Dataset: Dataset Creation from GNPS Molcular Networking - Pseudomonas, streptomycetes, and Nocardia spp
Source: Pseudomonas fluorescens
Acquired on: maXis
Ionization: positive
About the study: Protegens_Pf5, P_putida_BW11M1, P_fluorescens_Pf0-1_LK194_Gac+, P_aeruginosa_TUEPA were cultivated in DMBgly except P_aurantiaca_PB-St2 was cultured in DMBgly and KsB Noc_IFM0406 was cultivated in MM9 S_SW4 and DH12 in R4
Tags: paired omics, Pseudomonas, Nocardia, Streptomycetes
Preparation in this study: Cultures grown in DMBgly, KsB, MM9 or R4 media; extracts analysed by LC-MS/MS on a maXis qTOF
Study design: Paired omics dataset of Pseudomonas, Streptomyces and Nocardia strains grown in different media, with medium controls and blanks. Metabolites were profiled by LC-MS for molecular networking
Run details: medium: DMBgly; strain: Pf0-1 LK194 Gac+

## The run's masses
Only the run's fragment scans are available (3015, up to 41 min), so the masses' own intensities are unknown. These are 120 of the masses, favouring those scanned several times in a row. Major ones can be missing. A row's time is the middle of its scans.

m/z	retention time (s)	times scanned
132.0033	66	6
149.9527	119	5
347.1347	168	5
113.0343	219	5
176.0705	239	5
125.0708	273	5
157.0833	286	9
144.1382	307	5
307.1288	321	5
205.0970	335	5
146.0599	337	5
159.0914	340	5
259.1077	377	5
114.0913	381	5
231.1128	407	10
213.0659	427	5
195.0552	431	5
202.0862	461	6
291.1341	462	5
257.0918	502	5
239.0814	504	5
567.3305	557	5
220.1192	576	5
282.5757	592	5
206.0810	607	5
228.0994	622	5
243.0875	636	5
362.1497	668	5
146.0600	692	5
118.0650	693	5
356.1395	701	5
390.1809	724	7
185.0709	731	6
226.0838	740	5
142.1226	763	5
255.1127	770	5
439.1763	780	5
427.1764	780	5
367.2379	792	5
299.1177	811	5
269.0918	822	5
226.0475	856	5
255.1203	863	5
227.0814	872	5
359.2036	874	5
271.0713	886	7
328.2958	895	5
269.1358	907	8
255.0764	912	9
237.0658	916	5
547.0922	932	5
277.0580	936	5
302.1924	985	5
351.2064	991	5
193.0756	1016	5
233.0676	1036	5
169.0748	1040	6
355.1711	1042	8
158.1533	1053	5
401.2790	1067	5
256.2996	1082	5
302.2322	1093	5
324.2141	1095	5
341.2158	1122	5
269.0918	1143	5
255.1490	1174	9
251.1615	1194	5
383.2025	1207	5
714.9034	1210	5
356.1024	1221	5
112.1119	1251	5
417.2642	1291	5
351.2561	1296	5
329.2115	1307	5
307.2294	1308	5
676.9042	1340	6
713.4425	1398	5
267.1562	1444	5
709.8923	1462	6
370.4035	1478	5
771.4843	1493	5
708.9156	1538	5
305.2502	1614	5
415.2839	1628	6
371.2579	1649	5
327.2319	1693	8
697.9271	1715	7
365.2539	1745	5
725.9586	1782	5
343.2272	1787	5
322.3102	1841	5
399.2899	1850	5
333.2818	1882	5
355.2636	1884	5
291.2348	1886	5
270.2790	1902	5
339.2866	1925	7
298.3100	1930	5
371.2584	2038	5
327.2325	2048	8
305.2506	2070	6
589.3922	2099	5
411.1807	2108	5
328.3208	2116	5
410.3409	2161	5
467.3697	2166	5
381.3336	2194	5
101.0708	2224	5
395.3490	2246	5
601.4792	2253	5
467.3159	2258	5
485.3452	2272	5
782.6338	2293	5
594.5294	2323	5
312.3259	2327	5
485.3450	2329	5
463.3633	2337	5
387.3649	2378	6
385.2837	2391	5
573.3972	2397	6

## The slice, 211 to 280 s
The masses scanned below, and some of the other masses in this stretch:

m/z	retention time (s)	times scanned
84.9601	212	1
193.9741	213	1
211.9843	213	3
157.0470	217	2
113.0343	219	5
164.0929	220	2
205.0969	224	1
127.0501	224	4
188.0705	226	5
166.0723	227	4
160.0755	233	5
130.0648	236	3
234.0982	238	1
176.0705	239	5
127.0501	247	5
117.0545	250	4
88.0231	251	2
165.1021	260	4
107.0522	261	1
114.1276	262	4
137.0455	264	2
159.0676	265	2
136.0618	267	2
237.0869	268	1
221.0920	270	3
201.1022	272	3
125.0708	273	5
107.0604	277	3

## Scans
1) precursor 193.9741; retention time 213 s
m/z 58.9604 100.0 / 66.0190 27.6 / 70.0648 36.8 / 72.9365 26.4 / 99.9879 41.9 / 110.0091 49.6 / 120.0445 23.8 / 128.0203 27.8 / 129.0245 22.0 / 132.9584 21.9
No annotation.

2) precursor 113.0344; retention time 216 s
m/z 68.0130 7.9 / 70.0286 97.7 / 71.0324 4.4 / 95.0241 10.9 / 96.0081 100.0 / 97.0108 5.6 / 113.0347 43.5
Ion formula C4H5N2O2+; adduct and structure open.
Fragment ions: 68.0130 C3H2NO+ (CH3NO lost) | 70.0286 C3H4NO+ (HNCO lost) | 95.0241 C4H3N2O+ (H2O lost) | 96.0081 C4H2NO2+ (NH3 lost) | 113.0347 C4H5N2O2+ (precursor)

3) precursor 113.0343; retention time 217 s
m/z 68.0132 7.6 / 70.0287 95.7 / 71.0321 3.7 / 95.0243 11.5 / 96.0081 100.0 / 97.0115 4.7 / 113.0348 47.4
Ion formula C4H5N2O2+; adduct and structure open.
Fragment ions: 68.0132 C3H2NO+ (CH3NO lost) | 70.0287 C3H4NO+ (HNCO lost) | 95.0243 C4H3N2O+ (H2O lost) | 96.0081 C4H2NO2+ (NH3 lost) | 113.0348 C4H5N2O2+ (precursor)

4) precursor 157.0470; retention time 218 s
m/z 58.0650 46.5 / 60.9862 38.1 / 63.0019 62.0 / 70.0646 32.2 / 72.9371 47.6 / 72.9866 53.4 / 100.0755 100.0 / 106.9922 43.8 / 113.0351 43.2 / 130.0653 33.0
Fragments with one fitting formula: 113.0351 C4H5N2O2+.

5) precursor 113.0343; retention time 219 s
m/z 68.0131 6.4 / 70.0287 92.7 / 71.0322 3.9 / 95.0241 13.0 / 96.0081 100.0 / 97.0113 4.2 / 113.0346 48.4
Ion formula C4H5N2O2+; adduct and structure open.
Fragment ions: 68.0131 C3H2NO+ (CH3NO lost) | 70.0287 C3H4NO+ (HNCO lost) | 95.0241 C4H3N2O+ (H2O lost) | 96.0081 C4H2NO2+ (NH3 lost) | 113.0346 C4H5N2O2+ (precursor)

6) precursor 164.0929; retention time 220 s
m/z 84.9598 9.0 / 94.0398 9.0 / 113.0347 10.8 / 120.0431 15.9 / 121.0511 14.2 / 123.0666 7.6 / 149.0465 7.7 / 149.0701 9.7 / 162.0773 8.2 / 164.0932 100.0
Ion formula C7H10N5+; adduct and structure open.
Fragment ions: 94.0398 C4H4N3+ (C3H6N2 lost) | 120.0431 C5H4N4+• | 121.0511 C5H5N4+ (C2H5N lost) | 123.0666 C5H7N4+ (C2H3N lost) | 149.0701 C6H7N5+• | 164.0932 C7H10N5+ (precursor)

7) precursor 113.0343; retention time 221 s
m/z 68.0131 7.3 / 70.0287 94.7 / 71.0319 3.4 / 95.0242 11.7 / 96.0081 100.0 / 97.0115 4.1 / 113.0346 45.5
Ion formula C4H5N2O2+; adduct and structure open.
Fragment ions: 68.0131 C3H2NO+ (CH3NO lost) | 70.0287 C3H4NO+ (HNCO lost) | 95.0242 C4H3N2O+ (H2O lost) | 96.0081 C4H2NO2+ (NH3 lost) | 113.0346 C4H5N2O2+ (precursor)

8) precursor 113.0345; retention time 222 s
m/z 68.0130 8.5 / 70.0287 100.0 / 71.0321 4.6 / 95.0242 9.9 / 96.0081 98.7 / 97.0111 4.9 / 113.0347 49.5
Ion formula C4H5N2O2+; adduct and structure open.
Fragment ions: 68.0130 C3H2NO+ (CH3NO lost) | 70.0287 C3H4NO+ (HNCO lost) | 95.0242 C4H3N2O+ (H2O lost) | 96.0081 C4H2NO2+ (NH3 lost) | 113.0347 C4H5N2O2+ (precursor)

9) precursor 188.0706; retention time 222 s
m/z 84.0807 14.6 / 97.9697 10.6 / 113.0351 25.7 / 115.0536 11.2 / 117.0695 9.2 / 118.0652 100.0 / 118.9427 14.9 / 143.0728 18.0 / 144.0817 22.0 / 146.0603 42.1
Ion formula C11H10NO2+; adduct and structure open.
Fragment ions: 115.0536 C9H7+ (C2H3NO2 lost) | 117.0695 C9H9+ (C2HNO2 lost) | 118.0652 C8H8N+ (C3H2O2 lost) | 143.0728 C10H9N+• | 144.0817 C10H10N+ (CO2 lost) | 146.0603 C9H8NO+ (C2H2O lost)

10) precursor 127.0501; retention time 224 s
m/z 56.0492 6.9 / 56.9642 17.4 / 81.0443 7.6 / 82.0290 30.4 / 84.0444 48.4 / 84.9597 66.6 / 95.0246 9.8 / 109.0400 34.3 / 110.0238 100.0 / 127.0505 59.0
Likely formula C5H6N2O2 ([M+H]+, ion C5H7N2O2+). Class: Diazines.
Fragment ions: 56.0492 C3H6N+ (C2HNO2 lost) | 81.0443 C4H5N2+ (CH2O2 lost) | 82.0290 C4H4NO+ (CH3NO lost) | 84.0444 C4H6NO+ (HNCO lost) | 95.0246 C4H3N2O+ (CH4O lost) | 109.0400 C5H5N2O+ (H2O lost) | 110.0238 C5H4NO2+ (NH3 lost) | 127.0505 C5H7N2O2+ (precursor)
Chance of each structure for C5H6N2O2 [M+H]+: Thymine, Cc1cnc(O)nc1O: 0.33 | 6-hydroxy-5-methyl-1H-pyrazin-2-one, Cc1ncc(=O)[nH]c1O: 0.04 | something else: 0.63

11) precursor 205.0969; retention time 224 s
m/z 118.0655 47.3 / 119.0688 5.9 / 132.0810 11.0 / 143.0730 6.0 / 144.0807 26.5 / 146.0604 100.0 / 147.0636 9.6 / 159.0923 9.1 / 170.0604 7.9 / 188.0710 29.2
C11H12N2O2, seen as [M+H]+. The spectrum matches Tryptophan, c1ccc2c(CC(N)C(=O)O)c[nH]c2c1 (MSI level 2). A positional isomer or stereoisomer could give the same spectrum.
Fragment ions: 118.0655 C8H8N+ (*c1c[nH]c2ccccc12) | 132.0810 C9H10N+ (*Cc1c[nH]c2ccccc12) | 144.0807 C10H10N+ (CH3NO2 lost) | 146.0604 C9H8NO+ (C2H5NO lost) | 159.0923 C10H11N2+ tryptophan immonium | 170.0604 C11H8NO+ (H2O + NH3 lost) | 188.0710 C11H10NO2+ (NH3 lost)

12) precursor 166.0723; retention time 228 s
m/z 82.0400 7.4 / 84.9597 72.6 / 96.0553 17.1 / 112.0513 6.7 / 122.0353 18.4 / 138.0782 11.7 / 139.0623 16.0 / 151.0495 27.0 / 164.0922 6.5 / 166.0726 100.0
Likely formula C6H7N5O ([M+H]+, ion C6H8N5O+). Class: Imidazopyrimidines.
Fragment ions: 82.0400 C3H4N3+ (C3H4N2O lost) | 96.0553 C4H6N3+ (C2H2N2O lost) | 112.0513 C4H6N3O+ (C2H2N2 lost) | 122.0353 C5H4N3O+ (CH4N2 lost) | 138.0782 C5H8N5+ (CO lost) | 139.0623 C5H7N4O+ (HCN lost) | 151.0495 C5H5N5O+• | 166.0726 C6H8N5O+ (precursor)

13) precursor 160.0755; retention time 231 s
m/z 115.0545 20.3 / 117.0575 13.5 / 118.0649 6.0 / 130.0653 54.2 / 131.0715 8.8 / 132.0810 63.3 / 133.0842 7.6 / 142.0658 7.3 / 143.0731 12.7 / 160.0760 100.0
Ion formula C10H10NO+; adduct and structure open.
Fragment ions: 115.0545 C9H7+ (CH3NO lost) | 117.0575 C8H7N+• | 118.0649 C8H8N+ (C2H2O lost) | 130.0653 C9H8N+ (CH2O lost) | 132.0810 C9H10N+ (CO lost) | 142.0658 C10H8N+ (H2O lost) | 143.0731 C10H9N+• | 160.0760 C10H10NO+ (precursor)

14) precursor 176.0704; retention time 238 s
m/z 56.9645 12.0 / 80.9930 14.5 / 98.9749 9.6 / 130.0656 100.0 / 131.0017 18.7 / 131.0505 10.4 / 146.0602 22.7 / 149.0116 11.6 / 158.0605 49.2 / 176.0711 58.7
Ion formula C10H10NO2+; adduct and structure open.
Fragment ions: 130.0656 C9H8N+ (CH2O2 lost) | 146.0602 C9H8NO+ (CH2O lost) | 158.0605 C10H8NO+ (H2O lost) | 176.0711 C10H10NO2+ (precursor)

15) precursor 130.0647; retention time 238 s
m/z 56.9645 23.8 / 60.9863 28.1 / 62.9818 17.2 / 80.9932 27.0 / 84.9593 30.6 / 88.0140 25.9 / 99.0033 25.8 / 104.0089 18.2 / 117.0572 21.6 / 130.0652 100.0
Ion formula C9H8N+; adduct and structure open. Possibly formed in the source. Some main peaks are unassigned, so the spectrum may be mixed.

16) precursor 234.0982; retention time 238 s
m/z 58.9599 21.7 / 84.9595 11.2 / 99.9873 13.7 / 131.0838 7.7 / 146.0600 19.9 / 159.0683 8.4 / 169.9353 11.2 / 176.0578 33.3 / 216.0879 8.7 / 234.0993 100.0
Tentative composition C10H12N5O2+.

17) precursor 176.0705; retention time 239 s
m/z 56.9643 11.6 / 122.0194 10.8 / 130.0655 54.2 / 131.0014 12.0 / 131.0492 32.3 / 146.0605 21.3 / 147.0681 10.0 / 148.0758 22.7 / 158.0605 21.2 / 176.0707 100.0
Ion formula C10H10NO2+; adduct and structure open.
Fragment ions: 130.0655 C9H8N+ (CH2O2 lost) | 131.0492 C9H7O+ (CH3NO lost) | 146.0605 C9H8NO+ (CH2O lost) | 147.0681 C9H9NO+• | 148.0758 C9H10NO+ (CO lost) | 158.0605 C10H8NO+ (H2O lost) | 176.0707 C10H10NO2+ (precursor)

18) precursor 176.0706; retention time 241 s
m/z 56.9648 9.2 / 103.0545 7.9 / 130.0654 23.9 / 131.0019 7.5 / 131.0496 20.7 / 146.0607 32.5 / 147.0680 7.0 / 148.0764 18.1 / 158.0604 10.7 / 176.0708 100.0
Likely formula C10H9NO2 ([M+H]+, ion C10H10NO2+).
Fragment ions: 103.0545 C8H7+ (C2H3NO2 lost) | 130.0654 C9H8N+ (CH2O2 lost) | 131.0496 C9H7O+ (CH3NO lost) | 146.0607 C9H8NO+ (CH2O lost) | 147.0680 C9H9NO+• | 148.0764 C9H10NO+ (CO lost) | 158.0604 C10H8NO+ (H2O lost) | 176.0708 C10H10NO2+ (precursor)

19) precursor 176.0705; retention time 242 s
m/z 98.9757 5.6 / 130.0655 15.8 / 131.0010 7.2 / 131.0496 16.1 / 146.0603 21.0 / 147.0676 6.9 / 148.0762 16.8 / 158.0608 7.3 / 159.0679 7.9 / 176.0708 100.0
Likely formula C10H9NO2 ([M+H]+, ion C10H10NO2+).
Fragment ions: 130.0655 C9H8N+ (CH2O2 lost) | 131.0496 C9H7O+ (CH3NO lost) | 146.0603 C9H8NO+ (CH2O lost) | 147.0676 C9H9NO+• | 148.0762 C9H10NO+ (CO lost) | 158.0608 C10H8NO+ (H2O lost) | 159.0679 C10H9NO+• | 176.0708 C10H10NO2+ (precursor)

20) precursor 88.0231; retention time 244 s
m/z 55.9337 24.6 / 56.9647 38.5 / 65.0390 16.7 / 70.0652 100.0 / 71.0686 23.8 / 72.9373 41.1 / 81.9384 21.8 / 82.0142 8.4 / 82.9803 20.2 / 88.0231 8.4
No confident match or formula.

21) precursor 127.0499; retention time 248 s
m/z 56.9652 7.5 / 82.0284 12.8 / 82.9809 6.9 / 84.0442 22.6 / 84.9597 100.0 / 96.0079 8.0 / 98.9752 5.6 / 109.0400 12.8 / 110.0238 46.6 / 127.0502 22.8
Likely formula C5H6N2O2 ([M+H]+, ion C5H7N2O2+).

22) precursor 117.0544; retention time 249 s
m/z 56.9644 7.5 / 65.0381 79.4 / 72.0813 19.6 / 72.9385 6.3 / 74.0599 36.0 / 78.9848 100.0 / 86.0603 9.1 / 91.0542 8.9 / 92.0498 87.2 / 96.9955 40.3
Fragments with one fitting formula: 65.0381 C5H5+.

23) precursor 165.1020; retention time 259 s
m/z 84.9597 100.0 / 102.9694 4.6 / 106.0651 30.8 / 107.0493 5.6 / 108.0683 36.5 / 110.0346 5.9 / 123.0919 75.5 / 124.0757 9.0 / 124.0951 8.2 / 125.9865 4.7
Likely formula C9H12N2O ([M+H]+, ion C9H13N2O+). Class: Benzene and substituted derivatives.
Fragment ions: 106.0651 C7H8N+ (C2H5NO lost) | 107.0493 C7H7O+ (C2H6N2 lost) | 108.0683 C6H8N2+• | 123.0919 C7H11N2+ (C2H2O lost) | 124.0757 C7H10NO+ (C2H3N lost)
Chance of each structure for C9H12N2O [M+H]+: N-(3-amino-4-methylphenyl)acetamide, CC(=O)Nc1ccc(C)c(N)c1: 0.06 | N-(5-amino-2-methylphenyl)acetamide, CC(=O)Nc1cc(N)ccc1C: 0.06 | something else: 0.88

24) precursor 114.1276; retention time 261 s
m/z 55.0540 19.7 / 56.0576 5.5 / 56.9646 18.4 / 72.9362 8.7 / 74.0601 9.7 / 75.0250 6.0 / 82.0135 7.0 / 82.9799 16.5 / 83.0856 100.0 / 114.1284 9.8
Ion formula C7H16N+; adduct and structure open.
Fragment ions: 55.0540 C4H7+ (C3H9N lost) | 83.0856 C6H11+ (CH5N lost) | 114.1284 C7H16N+ (precursor)

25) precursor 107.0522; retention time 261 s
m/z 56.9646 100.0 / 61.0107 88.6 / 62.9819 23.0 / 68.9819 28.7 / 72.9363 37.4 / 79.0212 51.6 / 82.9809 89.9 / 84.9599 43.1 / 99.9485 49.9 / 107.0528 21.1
Likely formula C4H10OS ([M+H]+, ion C4H11OS+). Some main peaks are unassigned, so the spectrum may be mixed.

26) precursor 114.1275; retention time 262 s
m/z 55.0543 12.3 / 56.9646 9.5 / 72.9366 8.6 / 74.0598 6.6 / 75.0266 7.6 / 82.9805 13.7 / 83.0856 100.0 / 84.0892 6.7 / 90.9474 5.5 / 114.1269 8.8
Ion formula C7H16N+; adduct and structure open.
Fragment ions: 55.0543 C4H7+ (C3H9N lost) | 83.0856 C6H11+ (CH5N lost) | 114.1269 C7H16N+ (precursor)

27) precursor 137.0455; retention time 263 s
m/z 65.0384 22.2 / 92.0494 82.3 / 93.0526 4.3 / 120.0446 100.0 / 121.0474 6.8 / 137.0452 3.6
Likely formula C5H4N4O ([M+H]+, ion C5H5N4O+). Some main peaks are unassigned, so the spectrum may be mixed.

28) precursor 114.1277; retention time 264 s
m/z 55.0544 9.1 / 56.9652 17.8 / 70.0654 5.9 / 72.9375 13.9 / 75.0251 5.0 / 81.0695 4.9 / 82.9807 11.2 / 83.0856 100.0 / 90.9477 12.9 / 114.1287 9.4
Ion formula C7H16N+; adduct and structure open.
Fragment ions: 55.0544 C4H7+ (C3H9N lost) | 70.0654 C4H8N+ (C3H8 lost) | 83.0856 C6H11+ (CH5N lost) | 114.1287 C7H16N+ (precursor)

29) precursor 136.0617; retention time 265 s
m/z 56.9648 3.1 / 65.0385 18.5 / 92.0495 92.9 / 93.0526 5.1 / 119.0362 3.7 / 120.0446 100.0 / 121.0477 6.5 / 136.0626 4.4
Tentative composition C5H6N5+. Some main peaks are unassigned, so the spectrum may be mixed.

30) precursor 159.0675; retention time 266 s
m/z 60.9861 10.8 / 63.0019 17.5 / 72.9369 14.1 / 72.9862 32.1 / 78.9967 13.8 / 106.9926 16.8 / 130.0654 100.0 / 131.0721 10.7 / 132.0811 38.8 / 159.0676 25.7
Mass differences fit CO to 131.0721. Fragments with one fitting formula: 130.0654 C9H8N+.

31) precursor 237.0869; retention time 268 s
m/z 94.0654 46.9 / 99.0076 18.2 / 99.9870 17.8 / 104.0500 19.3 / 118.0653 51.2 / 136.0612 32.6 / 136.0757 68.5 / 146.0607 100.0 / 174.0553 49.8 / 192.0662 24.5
Formula C11H12N2O4, ion [M+H]+. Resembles Formylkynurenine (NC(CC(=O)c1ccccc1NC=O)C(=O)O) but not peak for peak; possibly an isomer.
Fragment ions: 94.0654 C6H8N+ (C5H5NO4 lost) | 99.0076 C4H3O3+ (C7H10N2O lost) | 104.0500 C7H6N+ (C4H7NO4 lost) | 118.0653 C8H8N+ (C3H5NO4 lost) | 136.0757 C8H10NO+ (C3H3NO3 lost) | 146.0607 C9H8NO+ (C2H5NO3 lost) | 174.0553 C10H8NO2+ (CH5NO2 lost) | 192.0662 C10H10NO3+ (CH3NO lost)

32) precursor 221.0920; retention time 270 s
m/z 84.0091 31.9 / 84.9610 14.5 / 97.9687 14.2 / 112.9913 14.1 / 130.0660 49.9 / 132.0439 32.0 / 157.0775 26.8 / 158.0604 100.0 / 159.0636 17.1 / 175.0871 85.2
Likely formula C11H12N2O3 ([M+H]+, ion C11H13N2O3+).
Fragment ions: 84.0091 C3H2NO2+ (C8H11NO lost) | 130.0660 C9H8N+ (C2H5NO3 lost) | 132.0439 C8H6NO+ (C3H7NO2 lost) | 158.0604 C10H8NO+ (CH5NO2 lost) | 175.0871 C10H11N2O+ (CH2O2 lost)
Chance of each structure for C11H12N2O3 [M+H]+: 2-hydroxy-tryptophan, NC(Cc1c(O)[nH]c2ccccc12)C(=O)O: 0.18 | Oxindolylalanine, NC(CC1C(=O)Nc2ccccc21)C(=O)O: 0.09 | 2-amino-3-(5-oxo-2,3-dihydroindol-3-yl)propanoic acid, NC(CC1CN=C2C=CC(=O)C=C21)C(=O)O: 0.03 | something else: 0.70

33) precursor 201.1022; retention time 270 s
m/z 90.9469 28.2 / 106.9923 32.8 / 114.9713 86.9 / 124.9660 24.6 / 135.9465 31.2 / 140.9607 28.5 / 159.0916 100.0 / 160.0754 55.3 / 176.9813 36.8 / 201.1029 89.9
Tentative composition C12H13N2O+. Some main peaks are unassigned, so the spectrum may be mixed.

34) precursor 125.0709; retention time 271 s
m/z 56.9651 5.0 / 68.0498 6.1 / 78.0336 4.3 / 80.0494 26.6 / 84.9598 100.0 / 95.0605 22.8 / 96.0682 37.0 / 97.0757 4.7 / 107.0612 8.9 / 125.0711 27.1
Likely formula C6H8N2O ([M+H]+, ion C6H9N2O+).

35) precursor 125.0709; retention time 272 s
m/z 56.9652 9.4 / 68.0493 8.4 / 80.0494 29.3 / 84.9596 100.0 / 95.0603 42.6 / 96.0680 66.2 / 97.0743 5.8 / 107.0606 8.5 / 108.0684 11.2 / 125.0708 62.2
Likely formula C6H8N2O ([M+H]+, ion C6H9N2O+).
Fragment ions: 68.0493 C4H6N+ (C2H3NO lost) | 80.0494 C5H6N+ (CH3NO lost) | 95.0603 C5H7N2+ (CH2O lost) | 107.0606 C6H7N2+ (H2O lost) | 108.0684 C6H8N2+• | 125.0708 C6H9N2O+ (precursor)

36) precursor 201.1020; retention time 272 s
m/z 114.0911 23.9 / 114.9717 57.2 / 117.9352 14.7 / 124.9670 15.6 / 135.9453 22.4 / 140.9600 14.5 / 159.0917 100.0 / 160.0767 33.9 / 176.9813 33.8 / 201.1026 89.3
Tentative composition C12H13N2O+.

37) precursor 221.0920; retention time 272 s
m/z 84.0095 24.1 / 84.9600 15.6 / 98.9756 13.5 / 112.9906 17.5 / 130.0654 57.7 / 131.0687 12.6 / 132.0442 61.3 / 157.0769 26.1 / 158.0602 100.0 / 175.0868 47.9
Likely formula C11H12N2O3 ([M+H]+, ion C11H13N2O3+).
Fragment ions: 130.0654 C9H8N+ (C2H5NO3 lost) | 132.0442 C8H6NO+ (C3H7NO2 lost) | 157.0769 C10H9N2+ (CH2O2 + H2O lost) | 158.0602 C10H8NO+ (CH5NO2 lost) | 175.0868 C10H11N2O+ (CH2O2 lost)
Chance of each structure for C11H12N2O3 [M+H]+: Oxindolylalanine, NC(CC1C(=O)Nc2ccccc21)C(=O)O: 0.48 | O=C(O)C1CC2c3ccccc3NOC2N1: 0.08 | O=C(O)C1CC2(O)c3ccccc3NC2N1: 0.03 | something else: 0.41

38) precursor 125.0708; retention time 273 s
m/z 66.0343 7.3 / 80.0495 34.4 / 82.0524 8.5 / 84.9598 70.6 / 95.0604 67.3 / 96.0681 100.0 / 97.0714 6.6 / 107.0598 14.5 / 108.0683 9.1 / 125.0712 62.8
Likely formula C6H8N2O ([M+H]+, ion C6H9N2O+).
Fragment ions: 66.0343 C4H4N+ (C2H5NO lost) | 80.0495 C5H6N+ (CH3NO lost) | 95.0604 C5H7N2+ (CH2O lost) | 107.0598 C6H7N2+ (H2O lost) | 125.0712 C6H9N2O+ (precursor)

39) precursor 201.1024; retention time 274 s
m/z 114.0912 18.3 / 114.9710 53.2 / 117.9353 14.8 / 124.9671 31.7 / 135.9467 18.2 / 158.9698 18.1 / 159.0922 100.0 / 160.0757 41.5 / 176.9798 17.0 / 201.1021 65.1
Tentative composition C12H13N2O+.

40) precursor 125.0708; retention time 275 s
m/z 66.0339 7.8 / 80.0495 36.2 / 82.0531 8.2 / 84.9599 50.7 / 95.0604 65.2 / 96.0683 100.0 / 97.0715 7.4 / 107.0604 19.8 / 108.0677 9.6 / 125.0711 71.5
Likely formula C6H8N2O ([M+H]+, ion C6H9N2O+).
Fragment ions: 66.0339 C4H4N+ (C2H5NO lost) | 80.0495 C5H6N+ (CH3NO lost) | 95.0604 C5H7N2+ (CH2O lost) | 107.0604 C6H7N2+ (H2O lost) | 125.0711 C6H9N2O+ (precursor)

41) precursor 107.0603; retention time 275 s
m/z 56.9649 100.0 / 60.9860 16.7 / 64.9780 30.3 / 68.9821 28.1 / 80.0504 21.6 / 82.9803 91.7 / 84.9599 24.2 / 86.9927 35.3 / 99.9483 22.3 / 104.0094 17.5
Appears at about the same time as scan 34, and together they fit one molecule, C6H8N2O, as [M+H]+ there and [M+H-H2O]+ here. So this ion is probably C6H7N2+.

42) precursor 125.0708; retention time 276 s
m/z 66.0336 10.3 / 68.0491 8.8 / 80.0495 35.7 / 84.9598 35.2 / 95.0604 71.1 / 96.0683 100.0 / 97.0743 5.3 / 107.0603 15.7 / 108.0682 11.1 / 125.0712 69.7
Ion formula C6H9N2O+; adduct and structure open.
Fragment ions: 66.0336 C4H4N+ (C2H5NO lost) | 68.0491 C4H6N+ (C2H3NO lost) | 80.0495 C5H6N+ (CH3NO lost) | 95.0604 C5H7N2+ (CH2O lost) | 107.0603 C6H7N2+ (H2O lost) | 108.0682 C6H8N2+• | 125.0712 C6H9N2O+ (precursor)

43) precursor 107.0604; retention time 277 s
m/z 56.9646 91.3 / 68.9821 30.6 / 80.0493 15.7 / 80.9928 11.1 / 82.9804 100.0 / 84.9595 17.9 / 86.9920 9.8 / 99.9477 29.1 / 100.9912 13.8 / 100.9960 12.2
Elutes with scan 34, and together they fit one molecule, C6H8N2O, as [M+H]+ there and [M+H-H2O]+ here. The ion is then C6H7N2+.

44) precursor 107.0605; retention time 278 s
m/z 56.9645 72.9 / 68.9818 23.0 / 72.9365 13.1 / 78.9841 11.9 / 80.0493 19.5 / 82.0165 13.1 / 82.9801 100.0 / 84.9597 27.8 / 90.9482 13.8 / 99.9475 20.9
Elutes with scan 34, and together they fit one molecule, C6H8N2O, as [M+H]+ there and [M+H-H2O]+ here. So this ion is probably C6H7N2+.

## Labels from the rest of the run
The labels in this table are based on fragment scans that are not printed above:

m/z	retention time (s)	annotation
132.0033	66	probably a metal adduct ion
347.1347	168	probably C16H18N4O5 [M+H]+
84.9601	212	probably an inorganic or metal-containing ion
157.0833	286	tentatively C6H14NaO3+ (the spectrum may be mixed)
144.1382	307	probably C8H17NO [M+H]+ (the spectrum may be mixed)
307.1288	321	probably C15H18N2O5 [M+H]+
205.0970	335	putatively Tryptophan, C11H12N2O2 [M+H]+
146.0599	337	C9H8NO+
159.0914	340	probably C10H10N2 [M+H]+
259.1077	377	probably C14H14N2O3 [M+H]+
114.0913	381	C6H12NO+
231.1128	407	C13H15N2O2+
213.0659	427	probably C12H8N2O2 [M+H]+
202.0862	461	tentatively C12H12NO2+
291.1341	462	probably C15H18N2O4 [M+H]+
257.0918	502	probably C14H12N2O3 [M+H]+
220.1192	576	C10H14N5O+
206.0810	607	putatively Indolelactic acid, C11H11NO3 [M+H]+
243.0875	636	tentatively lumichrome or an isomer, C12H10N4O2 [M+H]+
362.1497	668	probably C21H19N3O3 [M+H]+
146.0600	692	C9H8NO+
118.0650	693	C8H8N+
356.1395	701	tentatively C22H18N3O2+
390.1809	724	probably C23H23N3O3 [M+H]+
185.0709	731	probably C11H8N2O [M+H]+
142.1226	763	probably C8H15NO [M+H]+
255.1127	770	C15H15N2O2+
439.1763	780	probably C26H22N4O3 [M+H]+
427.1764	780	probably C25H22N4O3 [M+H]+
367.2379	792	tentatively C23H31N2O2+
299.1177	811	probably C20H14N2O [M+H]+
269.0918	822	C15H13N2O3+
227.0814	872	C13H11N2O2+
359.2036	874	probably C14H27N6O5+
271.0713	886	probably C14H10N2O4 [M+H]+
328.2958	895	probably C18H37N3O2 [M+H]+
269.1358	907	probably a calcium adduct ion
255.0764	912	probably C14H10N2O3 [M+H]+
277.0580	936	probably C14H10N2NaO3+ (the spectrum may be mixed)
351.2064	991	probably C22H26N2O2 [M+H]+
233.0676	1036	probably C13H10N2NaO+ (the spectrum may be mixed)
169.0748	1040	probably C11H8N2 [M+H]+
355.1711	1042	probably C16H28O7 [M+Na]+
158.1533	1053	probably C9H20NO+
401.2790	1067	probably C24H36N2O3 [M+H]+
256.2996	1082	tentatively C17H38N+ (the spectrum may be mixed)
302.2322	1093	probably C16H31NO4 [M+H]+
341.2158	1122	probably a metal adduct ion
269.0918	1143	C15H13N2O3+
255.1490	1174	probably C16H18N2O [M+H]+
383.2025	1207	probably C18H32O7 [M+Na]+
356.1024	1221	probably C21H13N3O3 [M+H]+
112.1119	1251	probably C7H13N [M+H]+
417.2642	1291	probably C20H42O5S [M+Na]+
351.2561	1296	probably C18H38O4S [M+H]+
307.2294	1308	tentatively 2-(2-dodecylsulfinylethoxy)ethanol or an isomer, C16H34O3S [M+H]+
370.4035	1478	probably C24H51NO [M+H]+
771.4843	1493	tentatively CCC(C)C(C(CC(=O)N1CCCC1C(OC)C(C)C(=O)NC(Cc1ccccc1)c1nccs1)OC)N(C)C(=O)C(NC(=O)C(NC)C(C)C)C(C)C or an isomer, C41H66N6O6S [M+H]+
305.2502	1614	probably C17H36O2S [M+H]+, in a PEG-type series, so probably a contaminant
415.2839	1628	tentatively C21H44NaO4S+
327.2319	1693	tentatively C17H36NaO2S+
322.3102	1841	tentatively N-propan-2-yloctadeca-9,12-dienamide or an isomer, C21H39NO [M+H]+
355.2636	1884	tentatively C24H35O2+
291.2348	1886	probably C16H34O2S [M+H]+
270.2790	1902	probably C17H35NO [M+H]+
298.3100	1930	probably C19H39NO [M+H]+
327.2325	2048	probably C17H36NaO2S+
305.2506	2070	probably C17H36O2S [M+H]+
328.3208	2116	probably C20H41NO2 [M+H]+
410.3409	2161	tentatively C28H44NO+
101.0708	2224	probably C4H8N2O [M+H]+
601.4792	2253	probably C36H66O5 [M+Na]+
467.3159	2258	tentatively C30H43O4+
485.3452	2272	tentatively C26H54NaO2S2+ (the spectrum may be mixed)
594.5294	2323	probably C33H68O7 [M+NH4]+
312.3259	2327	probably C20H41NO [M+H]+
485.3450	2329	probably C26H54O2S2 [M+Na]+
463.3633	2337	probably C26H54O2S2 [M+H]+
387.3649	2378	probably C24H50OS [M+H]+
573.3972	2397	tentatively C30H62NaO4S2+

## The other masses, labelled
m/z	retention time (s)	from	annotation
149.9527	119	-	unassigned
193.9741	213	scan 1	unassigned
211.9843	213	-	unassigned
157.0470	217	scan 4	unassigned
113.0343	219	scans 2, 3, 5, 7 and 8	C4H5N2O2+
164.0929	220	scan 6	C7H10N5+
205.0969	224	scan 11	putatively Tryptophan, C11H12N2O2 [M+H]+
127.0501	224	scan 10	probably C5H6N2O2 [M+H]+
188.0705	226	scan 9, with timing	probably [M+H-NH3]+ of the molecule that gives 205.0969 (putatively Tryptophan)
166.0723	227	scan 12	probably C6H7N5O [M+H]+
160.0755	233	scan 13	C10H10NO+
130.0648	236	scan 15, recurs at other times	probably C9H8N+ (the spectrum may be mixed) (perhaps background, or a peak's tail)
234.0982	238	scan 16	tentatively C10H12N5O2+
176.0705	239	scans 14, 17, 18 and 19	probably C10H9NO2 [M+H]+
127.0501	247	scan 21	probably C5H6N2O2 [M+H]+
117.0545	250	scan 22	unassigned
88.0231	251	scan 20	unassigned
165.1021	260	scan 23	probably C9H12N2O [M+H]+
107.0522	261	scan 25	probably C4H10OS [M+H]+ (the spectrum may be mixed)
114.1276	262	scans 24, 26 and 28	C7H16N+
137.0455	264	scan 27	probably C5H4N4O [M+H]+ (the spectrum may be mixed)
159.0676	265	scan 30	unassigned
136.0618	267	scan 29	tentatively C5H6N5+ (the spectrum may be mixed)
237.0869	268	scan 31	tentatively Formylkynurenine or an isomer, C11H12N2O4 [M+H]+
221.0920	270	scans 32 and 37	probably C11H12N2O3 [M+H]+
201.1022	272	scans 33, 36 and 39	tentatively C12H13N2O+ (the spectrum may be mixed)
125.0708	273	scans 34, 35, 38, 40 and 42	probably C6H8N2O [M+H]+
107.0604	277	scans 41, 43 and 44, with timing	probably [M+H-H2O]+ of the molecule that gives 125.0708 (C6H8N2O)
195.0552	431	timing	probably [M+H-H2O]+ of the molecule that gives 213.0659 (C12H8N2O2)
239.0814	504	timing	probably [M+H-H2O]+ of the molecule that gives 257.0918 (C14H12N2O3)
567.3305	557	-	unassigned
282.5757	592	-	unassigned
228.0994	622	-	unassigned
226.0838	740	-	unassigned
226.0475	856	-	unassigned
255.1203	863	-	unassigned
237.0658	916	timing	probably [M+H-H2O]+ of the molecule that gives 255.0764 (C14H10N2O3)
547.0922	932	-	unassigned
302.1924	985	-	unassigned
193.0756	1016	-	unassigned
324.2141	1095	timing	probably [M+Na]+ of the molecule that gives 302.2322 (C16H31NO4)
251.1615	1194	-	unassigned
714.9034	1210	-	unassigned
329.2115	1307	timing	probably [M+Na]+ of the molecule that gives 307.2294 (tentatively 2-(2-dodecylsulfinylethoxy)ethanol or an isomer)
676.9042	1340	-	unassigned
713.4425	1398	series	probably a PEG-type polymer or detergent, in a series 44.026 Da apart in neutral mass
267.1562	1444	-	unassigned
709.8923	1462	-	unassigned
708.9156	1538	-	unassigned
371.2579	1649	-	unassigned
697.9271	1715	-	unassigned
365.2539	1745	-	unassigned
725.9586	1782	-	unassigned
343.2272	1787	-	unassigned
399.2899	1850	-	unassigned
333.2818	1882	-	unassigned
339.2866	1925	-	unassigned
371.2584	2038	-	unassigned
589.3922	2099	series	probably a PEG-type polymer or detergent, in a series 44.026 Da apart in neutral mass
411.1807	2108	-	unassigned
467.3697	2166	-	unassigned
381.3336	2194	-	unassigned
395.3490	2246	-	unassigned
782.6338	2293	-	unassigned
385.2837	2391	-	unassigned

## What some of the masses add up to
- At 224 s, 2 masses probably come from one molecule, putatively Tryptophan (C11H12N2O2): 205.0969 [M+H]+ and 188.0705 [M+H-NH3]+.
- At 273 s, 2 masses probably come from one molecule, C6H8N2O: 125.0708 [M+H]+ and 107.0604 [M+H-H2O]+.
- At 427 s, 2 masses probably come from one molecule, C12H8N2O2: 213.0659 [M+H]+ and 195.0552 [M+H-H2O]+.
- At 502 s, 2 masses probably come from one molecule, C14H12N2O3: 257.0918 [M+H]+ and 239.0814 [M+H-H2O]+.
- At 912 s, 2 masses probably come from one molecule, C14H10N2O3: 255.0764 [M+H]+ and 237.0658 [M+H-H2O]+.
- At 1093 s, 2 masses probably come from one molecule, C16H31NO4: 302.2322 [M+H]+ and 324.2141 [M+Na]+.
- At 1308 s, 2 masses probably come from one molecule, tentatively 2-(2-dodecylsulfinylethoxy)ethanol or an isomer (C16H34O3S): 307.2294 [M+H]+ and 329.2115 [M+Na]+.